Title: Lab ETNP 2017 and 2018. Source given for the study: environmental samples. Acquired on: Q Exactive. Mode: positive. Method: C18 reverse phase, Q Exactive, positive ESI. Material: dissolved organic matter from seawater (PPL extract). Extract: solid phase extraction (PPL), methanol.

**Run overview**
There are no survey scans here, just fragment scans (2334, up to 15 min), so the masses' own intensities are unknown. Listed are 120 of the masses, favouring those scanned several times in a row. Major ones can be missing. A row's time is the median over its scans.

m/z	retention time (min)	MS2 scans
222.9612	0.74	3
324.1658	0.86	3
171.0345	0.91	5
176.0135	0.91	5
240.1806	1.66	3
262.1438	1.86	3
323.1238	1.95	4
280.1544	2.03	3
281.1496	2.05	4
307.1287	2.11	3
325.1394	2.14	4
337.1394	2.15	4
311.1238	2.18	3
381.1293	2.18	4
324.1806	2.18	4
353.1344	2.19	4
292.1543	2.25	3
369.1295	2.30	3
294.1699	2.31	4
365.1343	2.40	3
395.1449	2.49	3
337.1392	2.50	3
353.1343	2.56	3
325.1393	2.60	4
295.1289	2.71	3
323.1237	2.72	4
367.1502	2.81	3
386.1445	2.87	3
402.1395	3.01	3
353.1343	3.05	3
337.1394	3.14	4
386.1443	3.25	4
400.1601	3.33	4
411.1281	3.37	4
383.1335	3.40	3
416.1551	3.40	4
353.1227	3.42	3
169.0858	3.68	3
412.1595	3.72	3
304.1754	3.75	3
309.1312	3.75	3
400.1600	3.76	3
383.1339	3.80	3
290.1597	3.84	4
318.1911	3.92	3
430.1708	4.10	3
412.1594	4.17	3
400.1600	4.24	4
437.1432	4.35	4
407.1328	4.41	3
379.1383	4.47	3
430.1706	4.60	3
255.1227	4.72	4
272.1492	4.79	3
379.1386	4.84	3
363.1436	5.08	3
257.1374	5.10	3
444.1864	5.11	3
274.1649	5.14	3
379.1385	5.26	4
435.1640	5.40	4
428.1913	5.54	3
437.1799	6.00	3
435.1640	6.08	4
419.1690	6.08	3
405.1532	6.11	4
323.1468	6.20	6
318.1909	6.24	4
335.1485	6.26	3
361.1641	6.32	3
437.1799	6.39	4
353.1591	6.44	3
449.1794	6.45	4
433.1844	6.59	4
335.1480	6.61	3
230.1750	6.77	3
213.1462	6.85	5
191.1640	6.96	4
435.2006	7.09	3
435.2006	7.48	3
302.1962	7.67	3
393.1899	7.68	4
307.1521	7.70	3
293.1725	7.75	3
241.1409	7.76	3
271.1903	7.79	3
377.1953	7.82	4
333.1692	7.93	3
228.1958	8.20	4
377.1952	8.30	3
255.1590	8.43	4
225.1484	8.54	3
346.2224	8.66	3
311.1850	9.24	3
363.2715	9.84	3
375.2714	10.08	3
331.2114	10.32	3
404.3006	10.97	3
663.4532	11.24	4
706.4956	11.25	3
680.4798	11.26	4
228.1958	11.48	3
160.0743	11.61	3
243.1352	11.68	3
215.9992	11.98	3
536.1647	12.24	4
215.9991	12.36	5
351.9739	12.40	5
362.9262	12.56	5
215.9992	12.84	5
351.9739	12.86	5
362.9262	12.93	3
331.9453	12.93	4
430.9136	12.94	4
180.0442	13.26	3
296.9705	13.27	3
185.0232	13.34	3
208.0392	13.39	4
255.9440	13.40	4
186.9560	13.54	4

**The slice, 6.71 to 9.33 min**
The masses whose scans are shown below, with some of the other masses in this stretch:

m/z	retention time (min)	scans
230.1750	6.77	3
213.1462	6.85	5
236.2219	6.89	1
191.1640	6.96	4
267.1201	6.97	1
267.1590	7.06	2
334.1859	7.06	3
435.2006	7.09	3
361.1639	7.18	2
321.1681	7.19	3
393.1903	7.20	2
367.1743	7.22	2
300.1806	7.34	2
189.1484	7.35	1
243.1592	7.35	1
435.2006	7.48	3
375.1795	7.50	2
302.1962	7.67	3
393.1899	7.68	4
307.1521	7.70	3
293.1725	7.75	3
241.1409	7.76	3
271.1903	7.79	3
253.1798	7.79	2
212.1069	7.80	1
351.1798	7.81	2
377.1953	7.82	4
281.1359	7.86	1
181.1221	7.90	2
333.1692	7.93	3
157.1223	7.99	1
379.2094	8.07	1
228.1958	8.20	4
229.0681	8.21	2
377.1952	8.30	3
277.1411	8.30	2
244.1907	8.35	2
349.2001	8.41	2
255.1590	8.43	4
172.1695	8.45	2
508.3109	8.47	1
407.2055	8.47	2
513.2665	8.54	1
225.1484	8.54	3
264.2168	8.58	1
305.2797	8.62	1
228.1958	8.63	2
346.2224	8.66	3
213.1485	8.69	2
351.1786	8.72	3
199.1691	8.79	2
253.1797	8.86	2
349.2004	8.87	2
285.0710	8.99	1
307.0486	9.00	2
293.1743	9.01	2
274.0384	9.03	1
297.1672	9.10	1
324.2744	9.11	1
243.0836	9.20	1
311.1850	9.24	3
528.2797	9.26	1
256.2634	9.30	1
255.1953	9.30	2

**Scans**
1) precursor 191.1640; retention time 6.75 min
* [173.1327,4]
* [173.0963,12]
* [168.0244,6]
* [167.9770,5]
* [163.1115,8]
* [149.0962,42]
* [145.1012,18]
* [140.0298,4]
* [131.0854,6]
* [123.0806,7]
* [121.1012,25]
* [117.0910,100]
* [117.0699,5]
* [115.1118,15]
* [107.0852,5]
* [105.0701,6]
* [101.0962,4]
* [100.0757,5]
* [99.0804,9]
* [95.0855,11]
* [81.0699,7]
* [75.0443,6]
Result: Ion C10H23O3+, likely [M+H]+ of C10H22O3; structure open.
Assigned peaks:
121.1012 = C9H13+
117.0910 = C6H13O2+
115.1118 = C7H15O+
107.0852 = C8H11+
101.0962 = C6H13O+
99.0804 = C6H11O+
95.0855 = C7H11+
81.0699 = C6H9+
75.0443 = C3H7O2+

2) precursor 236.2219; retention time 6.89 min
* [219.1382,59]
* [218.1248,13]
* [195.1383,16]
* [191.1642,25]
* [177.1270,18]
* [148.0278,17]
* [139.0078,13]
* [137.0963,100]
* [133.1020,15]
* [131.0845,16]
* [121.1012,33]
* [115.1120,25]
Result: Losses from the precursor: C2H7N to 191.1642.

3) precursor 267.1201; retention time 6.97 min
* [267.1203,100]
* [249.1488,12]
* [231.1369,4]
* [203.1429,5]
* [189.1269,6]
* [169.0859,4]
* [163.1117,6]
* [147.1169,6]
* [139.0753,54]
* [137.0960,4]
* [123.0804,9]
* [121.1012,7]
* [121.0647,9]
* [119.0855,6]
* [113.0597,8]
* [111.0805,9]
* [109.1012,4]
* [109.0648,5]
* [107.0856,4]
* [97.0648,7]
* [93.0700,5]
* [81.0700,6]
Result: Composition C12H20NaO5+; not identified further. Another ion of the same compound would help confirm this.
Assigned peaks:
267.1203 = C12H20NaO5+ precursor
169.0859 = C9H13O3+
163.1117 = C11H15O+
147.1169 = C11H15+
139.0753 = C8H11O2+
137.0960 = C9H13O+
123.0804 = C8H11O+
121.1012 = C9H13+
121.0647 = C8H9O+
119.0855 = C9H11+
113.0597 = C6H9O2+
111.0805 = C7H11O+
109.1012 = C8H13+
109.0648 = C7H9O+
107.0856 = C8H11+
97.0648 = C6H9O+
93.0700 = C7H9+
81.0700 = C6H9+

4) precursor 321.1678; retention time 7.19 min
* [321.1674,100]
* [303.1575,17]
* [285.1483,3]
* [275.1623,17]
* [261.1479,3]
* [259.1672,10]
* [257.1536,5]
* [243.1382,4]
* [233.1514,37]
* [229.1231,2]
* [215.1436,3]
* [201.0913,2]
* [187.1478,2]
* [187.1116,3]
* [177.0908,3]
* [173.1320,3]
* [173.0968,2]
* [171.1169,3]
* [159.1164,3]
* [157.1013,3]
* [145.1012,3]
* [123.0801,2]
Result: Ion C16H26NaO5+, likely [M+Na]+ of C16H26O5; structure open.
Assigned peaks:
321.1674 = C16H26NaO5+ precursor
303.1575 = C16H24NaO4+
275.1623 = C15H24NaO3+
261.1479 = C16H21O3+
259.1672 = C15H24NaO2+
243.1382 = C16H19O2+
233.1514 = C13H22NaO2+
229.1231 = C15H17O2+
215.1436 = C15H19O+
201.0913 = C13H13O2+
187.1478 = C14H19+
187.1116 = C13H15O+
177.0908 = C11H13O2+
173.1320 = C13H17+
173.0968 = C12H13O+
171.1169 = C13H15+
159.1164 = C12H15+
157.1013 = C12H13+
145.1012 = C11H13+
123.0801 = C8H11O+
Possible structures for C16H26O5 [M+Na]+ (probability):
CC1CCC2(C)C(C)C(O)OC3OC4(C)CCC1C32OO4, p=0.13
CC1CCC2C(C)C(O)OC3OC4(C)CCC1C32COO4, p=0.07
CC1CCC2C(C)C(O)OC3OC4(C)CCCC1C32OO4, p=0.03
other, p=0.77

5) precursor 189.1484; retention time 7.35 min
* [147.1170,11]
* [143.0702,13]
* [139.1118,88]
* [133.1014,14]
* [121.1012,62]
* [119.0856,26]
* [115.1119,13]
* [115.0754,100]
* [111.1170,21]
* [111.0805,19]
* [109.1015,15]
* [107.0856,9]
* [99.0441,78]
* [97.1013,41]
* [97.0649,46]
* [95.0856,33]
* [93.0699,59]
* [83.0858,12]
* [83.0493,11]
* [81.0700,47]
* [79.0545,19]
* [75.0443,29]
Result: Ion C10H21O3+, likely [M+H]+ of C10H20O3; structure open.
Assigned peaks:
139.1118 = C9H15O+
121.1012 = C9H13+
119.0856 = C9H11+
115.1119 = C7H15O+
115.0754 = C6H11O2+
111.1170 = C8H15+
111.0805 = C7H11O+
109.1015 = C8H13+
107.0856 = C8H11+
99.0441 = C5H7O2+
97.1013 = C7H13+
97.0649 = C6H9O+
95.0856 = C7H11+
93.0699 = C7H9+
83.0858 = C6H11+
83.0493 = C5H7O+
81.0700 = C6H9+
79.0545 = C6H7+
75.0443 = C3H7O2+
Possible structures for C10H20O3 [M+H]+ (probability):
methyl (3r)-3-hydroxynonanoate, CCCCCCC(O)CC(=O)OC, p=0.15
other, p=0.85

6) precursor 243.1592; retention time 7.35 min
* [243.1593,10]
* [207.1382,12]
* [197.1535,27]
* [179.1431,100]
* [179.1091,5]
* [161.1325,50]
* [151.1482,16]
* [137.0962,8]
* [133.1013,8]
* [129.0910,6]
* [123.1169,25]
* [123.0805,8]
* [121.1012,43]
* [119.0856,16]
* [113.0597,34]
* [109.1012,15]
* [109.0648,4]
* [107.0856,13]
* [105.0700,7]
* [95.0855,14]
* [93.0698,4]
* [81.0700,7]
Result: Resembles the [M+H]+ spectrum of FA 12:2;O2 (m/z 229.1434); the precursor differs by +CH2. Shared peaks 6, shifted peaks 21. Likely C13H22O4, observed as [M+H]+. Treat the relationship as a lead only.
Assigned peaks:
243.1593 = C13H23O4+ precursor
207.1382 = C13H19O2+
197.1535 = C12H21O2+
179.1431 = C12H19O+
161.1325 = C12H17+
151.1482 = C11H19+
137.0962 = C9H13O+
133.1013 = C10H13+
123.1169 = C9H15+
123.0805 = C8H11O+
121.1012 = C9H13+
119.0856 = C9H11+
113.0597 = C6H9O2+
109.1012 = C8H13+
109.0648 = C7H9O+
107.0856 = C8H11+
105.0700 = C8H9+
95.0855 = C7H11+
93.0698 = C7H9+
81.0700 = C6H9+

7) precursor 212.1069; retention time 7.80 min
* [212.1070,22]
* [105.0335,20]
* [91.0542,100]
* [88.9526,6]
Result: Composition C14H14NO+; not identified further.
Assigned peaks:
212.1070 = C14H14NO+ precursor
105.0335 = C7H5O+
91.0542 = C7H7+

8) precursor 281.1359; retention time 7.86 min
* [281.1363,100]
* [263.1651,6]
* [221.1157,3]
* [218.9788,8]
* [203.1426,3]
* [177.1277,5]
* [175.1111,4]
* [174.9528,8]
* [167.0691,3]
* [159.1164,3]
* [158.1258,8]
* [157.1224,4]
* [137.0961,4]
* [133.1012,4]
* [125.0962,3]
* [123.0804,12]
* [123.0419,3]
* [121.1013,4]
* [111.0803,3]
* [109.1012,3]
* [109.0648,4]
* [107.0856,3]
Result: Composition C13H22NaO5+; not identified further. Another ion of the same compound would help confirm this.
Assigned peaks:
281.1363 = C13H22NaO5+ precursor
221.1157 = C11H18NaO3+
177.1277 = C12H17O+
175.1111 = C12H15O+
159.1164 = C12H15+
157.1224 = C9H17O2+
137.0961 = C9H13O+
133.1012 = C10H13+
125.0962 = C8H13O+
123.0804 = C8H11O+
123.0419 = C5H8NaO2+
121.1013 = C9H13+
111.0803 = C7H11O+
109.1012 = C8H13+
109.0648 = C7H9O+
107.0856 = C8H11+

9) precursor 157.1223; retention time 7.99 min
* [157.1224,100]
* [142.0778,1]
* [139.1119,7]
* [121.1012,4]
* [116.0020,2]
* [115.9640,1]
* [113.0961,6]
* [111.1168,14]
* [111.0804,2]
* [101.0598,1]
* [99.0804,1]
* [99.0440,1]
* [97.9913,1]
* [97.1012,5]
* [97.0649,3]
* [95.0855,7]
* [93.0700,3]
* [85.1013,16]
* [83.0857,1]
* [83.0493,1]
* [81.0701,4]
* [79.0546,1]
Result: Ion C9H17O2+, likely [M+H]+ of C9H16O2; structure open.
Assigned peaks:
157.1224 = C9H17O2+ precursor
139.1119 = C9H15O+
121.1012 = C9H13+
113.0961 = C7H13O+
111.1168 = C8H15+
111.0804 = C7H11O+
101.0598 = C5H9O2+
99.0804 = C6H11O+
99.0440 = C5H7O2+
97.1012 = C7H13+
97.0649 = C6H9O+
95.0855 = C7H11+
93.0700 = C7H9+
85.1013 = C6H13+
83.0857 = C6H11+
83.0493 = C5H7O+
81.0701 = C6H9+
79.0546 = C6H7+

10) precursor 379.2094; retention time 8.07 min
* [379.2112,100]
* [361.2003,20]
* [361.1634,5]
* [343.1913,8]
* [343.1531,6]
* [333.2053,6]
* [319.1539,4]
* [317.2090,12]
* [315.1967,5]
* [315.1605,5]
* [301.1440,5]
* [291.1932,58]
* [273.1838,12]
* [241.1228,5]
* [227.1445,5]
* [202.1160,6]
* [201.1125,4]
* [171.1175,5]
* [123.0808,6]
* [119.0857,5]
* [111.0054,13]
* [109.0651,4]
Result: Ion C19H32NaO6+, likely [M+Na]+ of C19H32O6; structure open.
Assigned peaks:
379.2112 = C19H32NaO6+ precursor
317.2090 = C18H30NaO3+
291.1932 = C16H28NaO3+
241.1228 = C16H17O2+
201.1125 = C10H17O4+
171.1175 = C13H15+
123.0808 = C8H11O+
119.0857 = C9H11+
111.0054 = C3H4NaO3+
109.0651 = C7H9O+

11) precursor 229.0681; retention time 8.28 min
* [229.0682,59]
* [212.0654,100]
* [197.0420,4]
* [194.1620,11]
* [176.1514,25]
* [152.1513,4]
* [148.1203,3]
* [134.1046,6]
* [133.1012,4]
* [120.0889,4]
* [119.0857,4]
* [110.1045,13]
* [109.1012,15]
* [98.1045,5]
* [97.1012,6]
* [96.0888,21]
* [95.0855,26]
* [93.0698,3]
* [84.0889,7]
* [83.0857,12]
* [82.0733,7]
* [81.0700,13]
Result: Best ion formula, uncertain: C14H13OS+.

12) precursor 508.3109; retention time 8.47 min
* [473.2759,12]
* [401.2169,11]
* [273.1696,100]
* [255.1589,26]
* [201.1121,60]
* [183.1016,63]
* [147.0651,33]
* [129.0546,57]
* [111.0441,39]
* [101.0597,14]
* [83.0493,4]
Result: Ion C24H46NO10+, likely [M+NH4]+ of C24H42O10; structure open.
Assigned peaks:
473.2759 = C24H41O9+
273.1696 = C14H25O5+
255.1589 = C14H23O4+
201.1121 = C10H17O4+
183.1016 = C10H15O3+
147.0651 = C6H11O4+
129.0546 = C6H9O3+
111.0441 = C6H7O2+
101.0597 = C5H9O2+
Possible structures for C24H42O10 [M+NH4]+ (probability):
O=C(CCCCC(=O)OCCCCOC(=O)CCCCC(=O)OCCCCO)OCCCCO, p=0.26
other, p=0.74

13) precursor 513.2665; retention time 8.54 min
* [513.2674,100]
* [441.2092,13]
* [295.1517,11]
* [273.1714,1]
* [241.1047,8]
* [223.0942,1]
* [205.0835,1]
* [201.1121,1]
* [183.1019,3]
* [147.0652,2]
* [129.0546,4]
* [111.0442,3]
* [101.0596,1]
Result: Appears at about the same time as scan 12, and together they fit one molecule, C24H42O10, as [M+NH4]+ there and [M+Na]+ here. So this ion is probably C24H42NaO10+.
Assigned peaks:
513.2674 = C24H42NaO10+ precursor
441.2092 = C20H34NaO9+
295.1517 = C14H24NaO5+
241.1047 = C10H18NaO5+
223.0942 = C10H16NaO4+
205.0835 = C10H14NaO3+
201.1121 = C10H17O4+
183.1019 = C10H15O3+
147.0652 = C6H11O4+
129.0546 = C6H9O3+
111.0442 = C6H7O2+
101.0596 = C5H9O2+
Possible structures for C24H42O10 [M+Na]+ (probability):
O=C(CCCCC(=O)OCCCCOC(=O)CCCCC(=O)OCCCCO)OCCCCO, p=0.14
other, p=0.86

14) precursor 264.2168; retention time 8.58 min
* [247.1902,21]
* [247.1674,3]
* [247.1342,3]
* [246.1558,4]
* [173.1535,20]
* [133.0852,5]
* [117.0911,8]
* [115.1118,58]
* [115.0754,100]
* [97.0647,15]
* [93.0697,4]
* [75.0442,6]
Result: Ion C13H30NO4+, likely [M+NH4]+ of C13H26O4; structure open.
Assigned peaks:
247.1902 = C13H27O4+
173.1535 = C10H21O2+
133.0852 = C6H13O3+
117.0911 = C6H13O2+
115.1118 = C7H15O+
115.0754 = C6H11O2+
97.0647 = C6H9O+
75.0442 = C3H7O2+

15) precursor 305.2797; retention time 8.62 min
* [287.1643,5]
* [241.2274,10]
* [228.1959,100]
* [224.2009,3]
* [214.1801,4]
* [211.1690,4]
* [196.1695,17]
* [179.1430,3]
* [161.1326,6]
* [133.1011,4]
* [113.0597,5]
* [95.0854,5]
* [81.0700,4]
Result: Composition C16H37N2O3+; not identified further. Another ion of the same compound would help confirm this.
Assigned peaks:
241.2274 = C14H29N2O+
228.1959 = C13H26NO2+
161.1326 = C12H17+
113.0597 = C6H9O2+
95.0854 = C7H11+
81.0700 = C6H9+

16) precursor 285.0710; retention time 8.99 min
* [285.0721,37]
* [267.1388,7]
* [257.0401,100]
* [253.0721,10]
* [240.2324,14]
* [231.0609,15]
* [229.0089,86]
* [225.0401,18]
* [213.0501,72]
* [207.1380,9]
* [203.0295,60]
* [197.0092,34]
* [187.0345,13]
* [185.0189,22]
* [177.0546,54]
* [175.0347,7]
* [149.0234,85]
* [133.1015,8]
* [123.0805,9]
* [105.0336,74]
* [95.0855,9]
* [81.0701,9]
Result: Likely calcium adduct ion: CaC9H17N4O2S+.

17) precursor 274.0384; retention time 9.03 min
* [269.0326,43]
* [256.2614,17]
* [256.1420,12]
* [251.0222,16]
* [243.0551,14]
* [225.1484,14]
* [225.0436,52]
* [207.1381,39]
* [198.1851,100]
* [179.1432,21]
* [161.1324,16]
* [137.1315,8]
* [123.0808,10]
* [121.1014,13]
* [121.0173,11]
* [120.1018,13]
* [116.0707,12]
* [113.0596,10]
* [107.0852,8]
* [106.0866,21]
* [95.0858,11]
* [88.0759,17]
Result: By mass alone: 123.0808 C8H11O+, 116.0707 C5H10NO2+, 113.0596 C6H9O2+, 107.0852 C8H11+, 95.0858 C7H11+, 88.0759 C4H10NO+.

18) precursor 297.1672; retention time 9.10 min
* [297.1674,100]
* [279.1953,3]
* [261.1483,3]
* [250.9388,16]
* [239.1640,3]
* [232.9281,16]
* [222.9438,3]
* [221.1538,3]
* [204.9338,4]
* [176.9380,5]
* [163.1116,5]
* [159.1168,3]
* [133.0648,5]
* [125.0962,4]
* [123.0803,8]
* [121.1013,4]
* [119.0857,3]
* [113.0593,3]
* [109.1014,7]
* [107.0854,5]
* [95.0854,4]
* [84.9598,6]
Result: Best ion formula, uncertain: C14H26NaO5+. Another ion of the same compound would help confirm this.
Assigned peaks:
297.1674 = C14H26NaO5+ precursor
239.1640 = C14H23O3+
221.1538 = C14H21O2+
163.1116 = C11H15O+
159.1168 = C12H15+
133.0648 = C9H9O+
125.0962 = C8H13O+
123.0803 = C8H11O+
121.1013 = C9H13+
119.0857 = C9H11+
113.0593 = C6H9O2+
109.1014 = C8H13+
107.0854 = C8H11+
95.0854 = C7H11+

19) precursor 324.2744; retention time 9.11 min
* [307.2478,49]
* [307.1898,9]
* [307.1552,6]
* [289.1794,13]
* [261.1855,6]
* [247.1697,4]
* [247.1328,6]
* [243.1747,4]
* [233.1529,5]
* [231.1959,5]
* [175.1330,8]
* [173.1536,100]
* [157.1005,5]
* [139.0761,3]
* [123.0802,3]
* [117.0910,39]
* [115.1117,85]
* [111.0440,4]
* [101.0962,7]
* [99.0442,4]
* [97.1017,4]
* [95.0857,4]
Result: Ion C16H38NO5+, likely [M+NH4]+ of C16H34O5; structure open.
Assigned peaks:
307.2478 = C16H35O5+
231.1959 = C13H27O3+
175.1330 = C9H19O3+
173.1536 = C10H21O2+
117.0910 = C6H13O2+
115.1117 = C7H15O+
111.0440 = C6H7O2+
101.0962 = C6H13O+
97.1017 = C7H13+
Possible structures for C16H34O5 [M+NH4]+ (probability):
CCCCOCC(C)OCC(C)OCC(C)OCC(C)O, p=0.45
3-[3-[3-(3-butoxypropoxy)propoxy]propoxy]propan-1-ol, CCCCOCCCOCCCOCCCOCCCO, p=0.16
2-[2-[2-(2-butoxypropoxy)propoxy]propoxy]propan-1-ol, CCCCOC(C)COC(C)COC(C)COC(C)CO, p=0.04
other, p=0.35

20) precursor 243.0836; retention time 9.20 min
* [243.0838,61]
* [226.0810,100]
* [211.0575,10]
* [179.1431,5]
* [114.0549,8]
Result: Ion C15H15OS+, likely [M+H]+ of C15H14OS; structure open.
Assigned peaks:
243.0838 = C15H15OS+ precursor
226.0810 = C15H14S+•
211.0575 = C14H11S+
Possible structures for C15H14OS [M+H]+ (probability):
9,9-dimethylthioxanthene 10-oxide, CC1(C)c2ccccc2S(=O)c2ccccc21, p=0.10
2,7-dimethyl-9H-thioxanthene 10-oxide, Cc1ccc2c(c1)Cc1cc(C)ccc1S2=O, p=0.07
2-ethyl-8-methyldibenzothiophene 5-oxide, CCc1ccc2c(c1)-c1cc(C)ccc1S2=O, p=0.04
1,2-dimethyl-9H-thioxanthene 10-oxide, Cc1ccc2c(c1C)Cc1ccccc1S2=O, p=0.04
other, p=0.75

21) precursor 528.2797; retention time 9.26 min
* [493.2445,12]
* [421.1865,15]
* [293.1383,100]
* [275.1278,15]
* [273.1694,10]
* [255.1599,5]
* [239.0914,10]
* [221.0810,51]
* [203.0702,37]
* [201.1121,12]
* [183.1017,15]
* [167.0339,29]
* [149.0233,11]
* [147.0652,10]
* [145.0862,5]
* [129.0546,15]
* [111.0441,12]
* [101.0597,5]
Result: [M+NH4]+ of C26H38O10; a weak lead is O=C(CCCCC(=O)OCCCCOC(=O)c1ccc(C(=O)OCCCCO)cc1)OCCCCO or something close to it.
Assigned peaks:
493.2445 = C26H37O9+
293.1383 = C16H21O5+
275.1278 = C16H19O4+
273.1694 = C14H25O5+
255.1599 = C14H23O4+
239.0914 = C12H15O5+
221.0810 = C12H13O4+
203.0702 = C12H11O3+
201.1121 = C10H17O4+
183.1017 = C10H15O3+
167.0339 = C8H7O4+
149.0233 = C8H5O3+
147.0652 = C6H11O4+
145.0862 = C7H13O3+
129.0546 = C6H9O3+
111.0441 = C6H7O2+
101.0597 = C5H9O2+
Possible structures for C26H38O10 [M+NH4]+ (probability):
O=C(CCCCC(=O)OCCCCOC(=O)c1ccc(C(=O)OCCCCO)cc1)OCCCCO, p=0.10
other, p=0.90

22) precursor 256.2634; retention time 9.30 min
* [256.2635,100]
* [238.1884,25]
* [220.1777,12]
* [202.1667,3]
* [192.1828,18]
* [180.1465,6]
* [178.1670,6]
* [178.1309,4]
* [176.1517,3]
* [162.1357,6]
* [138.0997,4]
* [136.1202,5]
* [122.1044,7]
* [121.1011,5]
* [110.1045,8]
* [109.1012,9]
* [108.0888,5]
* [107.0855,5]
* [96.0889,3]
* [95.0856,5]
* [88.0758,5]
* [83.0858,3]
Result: Best ion formula, uncertain: C16H34NO+. May be an in-source fragment.

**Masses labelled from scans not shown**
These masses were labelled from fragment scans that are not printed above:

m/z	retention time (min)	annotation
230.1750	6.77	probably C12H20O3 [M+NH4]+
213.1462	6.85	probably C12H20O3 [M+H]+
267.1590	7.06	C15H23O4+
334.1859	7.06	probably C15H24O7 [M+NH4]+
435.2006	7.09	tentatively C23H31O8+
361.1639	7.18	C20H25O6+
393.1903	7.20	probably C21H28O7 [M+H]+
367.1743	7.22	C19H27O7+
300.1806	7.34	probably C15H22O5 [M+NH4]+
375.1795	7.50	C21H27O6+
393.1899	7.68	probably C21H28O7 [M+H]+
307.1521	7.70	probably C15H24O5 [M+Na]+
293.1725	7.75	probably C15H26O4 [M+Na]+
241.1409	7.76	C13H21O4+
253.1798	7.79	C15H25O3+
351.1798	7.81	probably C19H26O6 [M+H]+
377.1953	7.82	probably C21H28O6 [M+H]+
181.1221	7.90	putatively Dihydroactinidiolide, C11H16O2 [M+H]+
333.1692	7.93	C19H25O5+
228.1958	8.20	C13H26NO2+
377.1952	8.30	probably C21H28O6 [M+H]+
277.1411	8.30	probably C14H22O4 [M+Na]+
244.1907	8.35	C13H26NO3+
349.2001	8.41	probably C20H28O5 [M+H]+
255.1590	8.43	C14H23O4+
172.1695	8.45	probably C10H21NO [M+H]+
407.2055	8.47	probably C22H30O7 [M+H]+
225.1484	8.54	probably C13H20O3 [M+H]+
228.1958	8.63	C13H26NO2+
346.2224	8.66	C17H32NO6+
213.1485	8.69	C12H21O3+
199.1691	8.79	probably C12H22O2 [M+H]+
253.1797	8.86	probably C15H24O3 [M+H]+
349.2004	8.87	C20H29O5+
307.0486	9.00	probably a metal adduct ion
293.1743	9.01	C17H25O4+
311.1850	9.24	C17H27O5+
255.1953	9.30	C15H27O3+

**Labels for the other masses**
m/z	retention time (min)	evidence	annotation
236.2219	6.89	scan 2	unassigned
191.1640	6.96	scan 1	probably C10H22O3 [M+H]+
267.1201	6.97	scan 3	probably C12H20NaO5+
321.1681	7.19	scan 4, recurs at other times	probably C16H26O5 [M+Na]+ (perhaps background, or a peak's tail)
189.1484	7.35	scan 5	probably C10H20O3 [M+H]+
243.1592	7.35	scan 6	probably C13H22O4 [M+H]+
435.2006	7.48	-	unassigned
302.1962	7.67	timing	probably [M+NH4]+ of the molecule that gives 307.1521 (C15H24O5)
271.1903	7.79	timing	probably [M+H]+ of the molecule that gives 293.1725 (C15H26O4)
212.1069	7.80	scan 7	C14H14NO+
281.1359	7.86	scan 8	probably C13H22NaO5+
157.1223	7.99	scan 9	probably C9H16O2 [M+H]+
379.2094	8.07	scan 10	probably C19H32O6 [M+Na]+
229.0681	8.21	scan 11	tentatively C14H13OS+
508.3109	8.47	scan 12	probably C24H42O10 [M+NH4]+
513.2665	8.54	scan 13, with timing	probably [M+Na]+ of the molecule that gives 508.3109 (C24H42O10)
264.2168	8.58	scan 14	probably C13H26O4 [M+NH4]+
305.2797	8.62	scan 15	probably C16H37N2O3+
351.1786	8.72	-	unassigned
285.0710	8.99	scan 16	probably a calcium adduct ion
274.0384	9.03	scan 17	unassigned
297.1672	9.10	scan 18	tentatively C14H26NaO5+
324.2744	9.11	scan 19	probably C16H34O5 [M+NH4]+
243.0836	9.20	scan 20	probably C15H14OS [M+H]+
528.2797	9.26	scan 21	tentatively O=C(CCCCC(=O)OCCCCOC(=O)c1ccc(C(=O)OCCCCO)cc1)OCCCCO or an isomer, C26H38O10 [M+NH4]+, usually a lab contaminant
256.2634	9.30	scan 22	tentatively C16H34NO+

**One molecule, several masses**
- At 7.70 min, 2 masses probably come from one molecule, C15H24O5: 307.1521 [M+Na]+ and 302.1962 [M+NH4]+.
- At 7.75 min, 2 masses probably come from one molecule, C15H26O4: 293.1725 [M+Na]+ and 271.1903 [M+H]+.
- At 8.47 min, 2 masses probably come from one molecule, C24H42O10: 508.3109 [M+NH4]+ and 513.2665 [M+Na]+.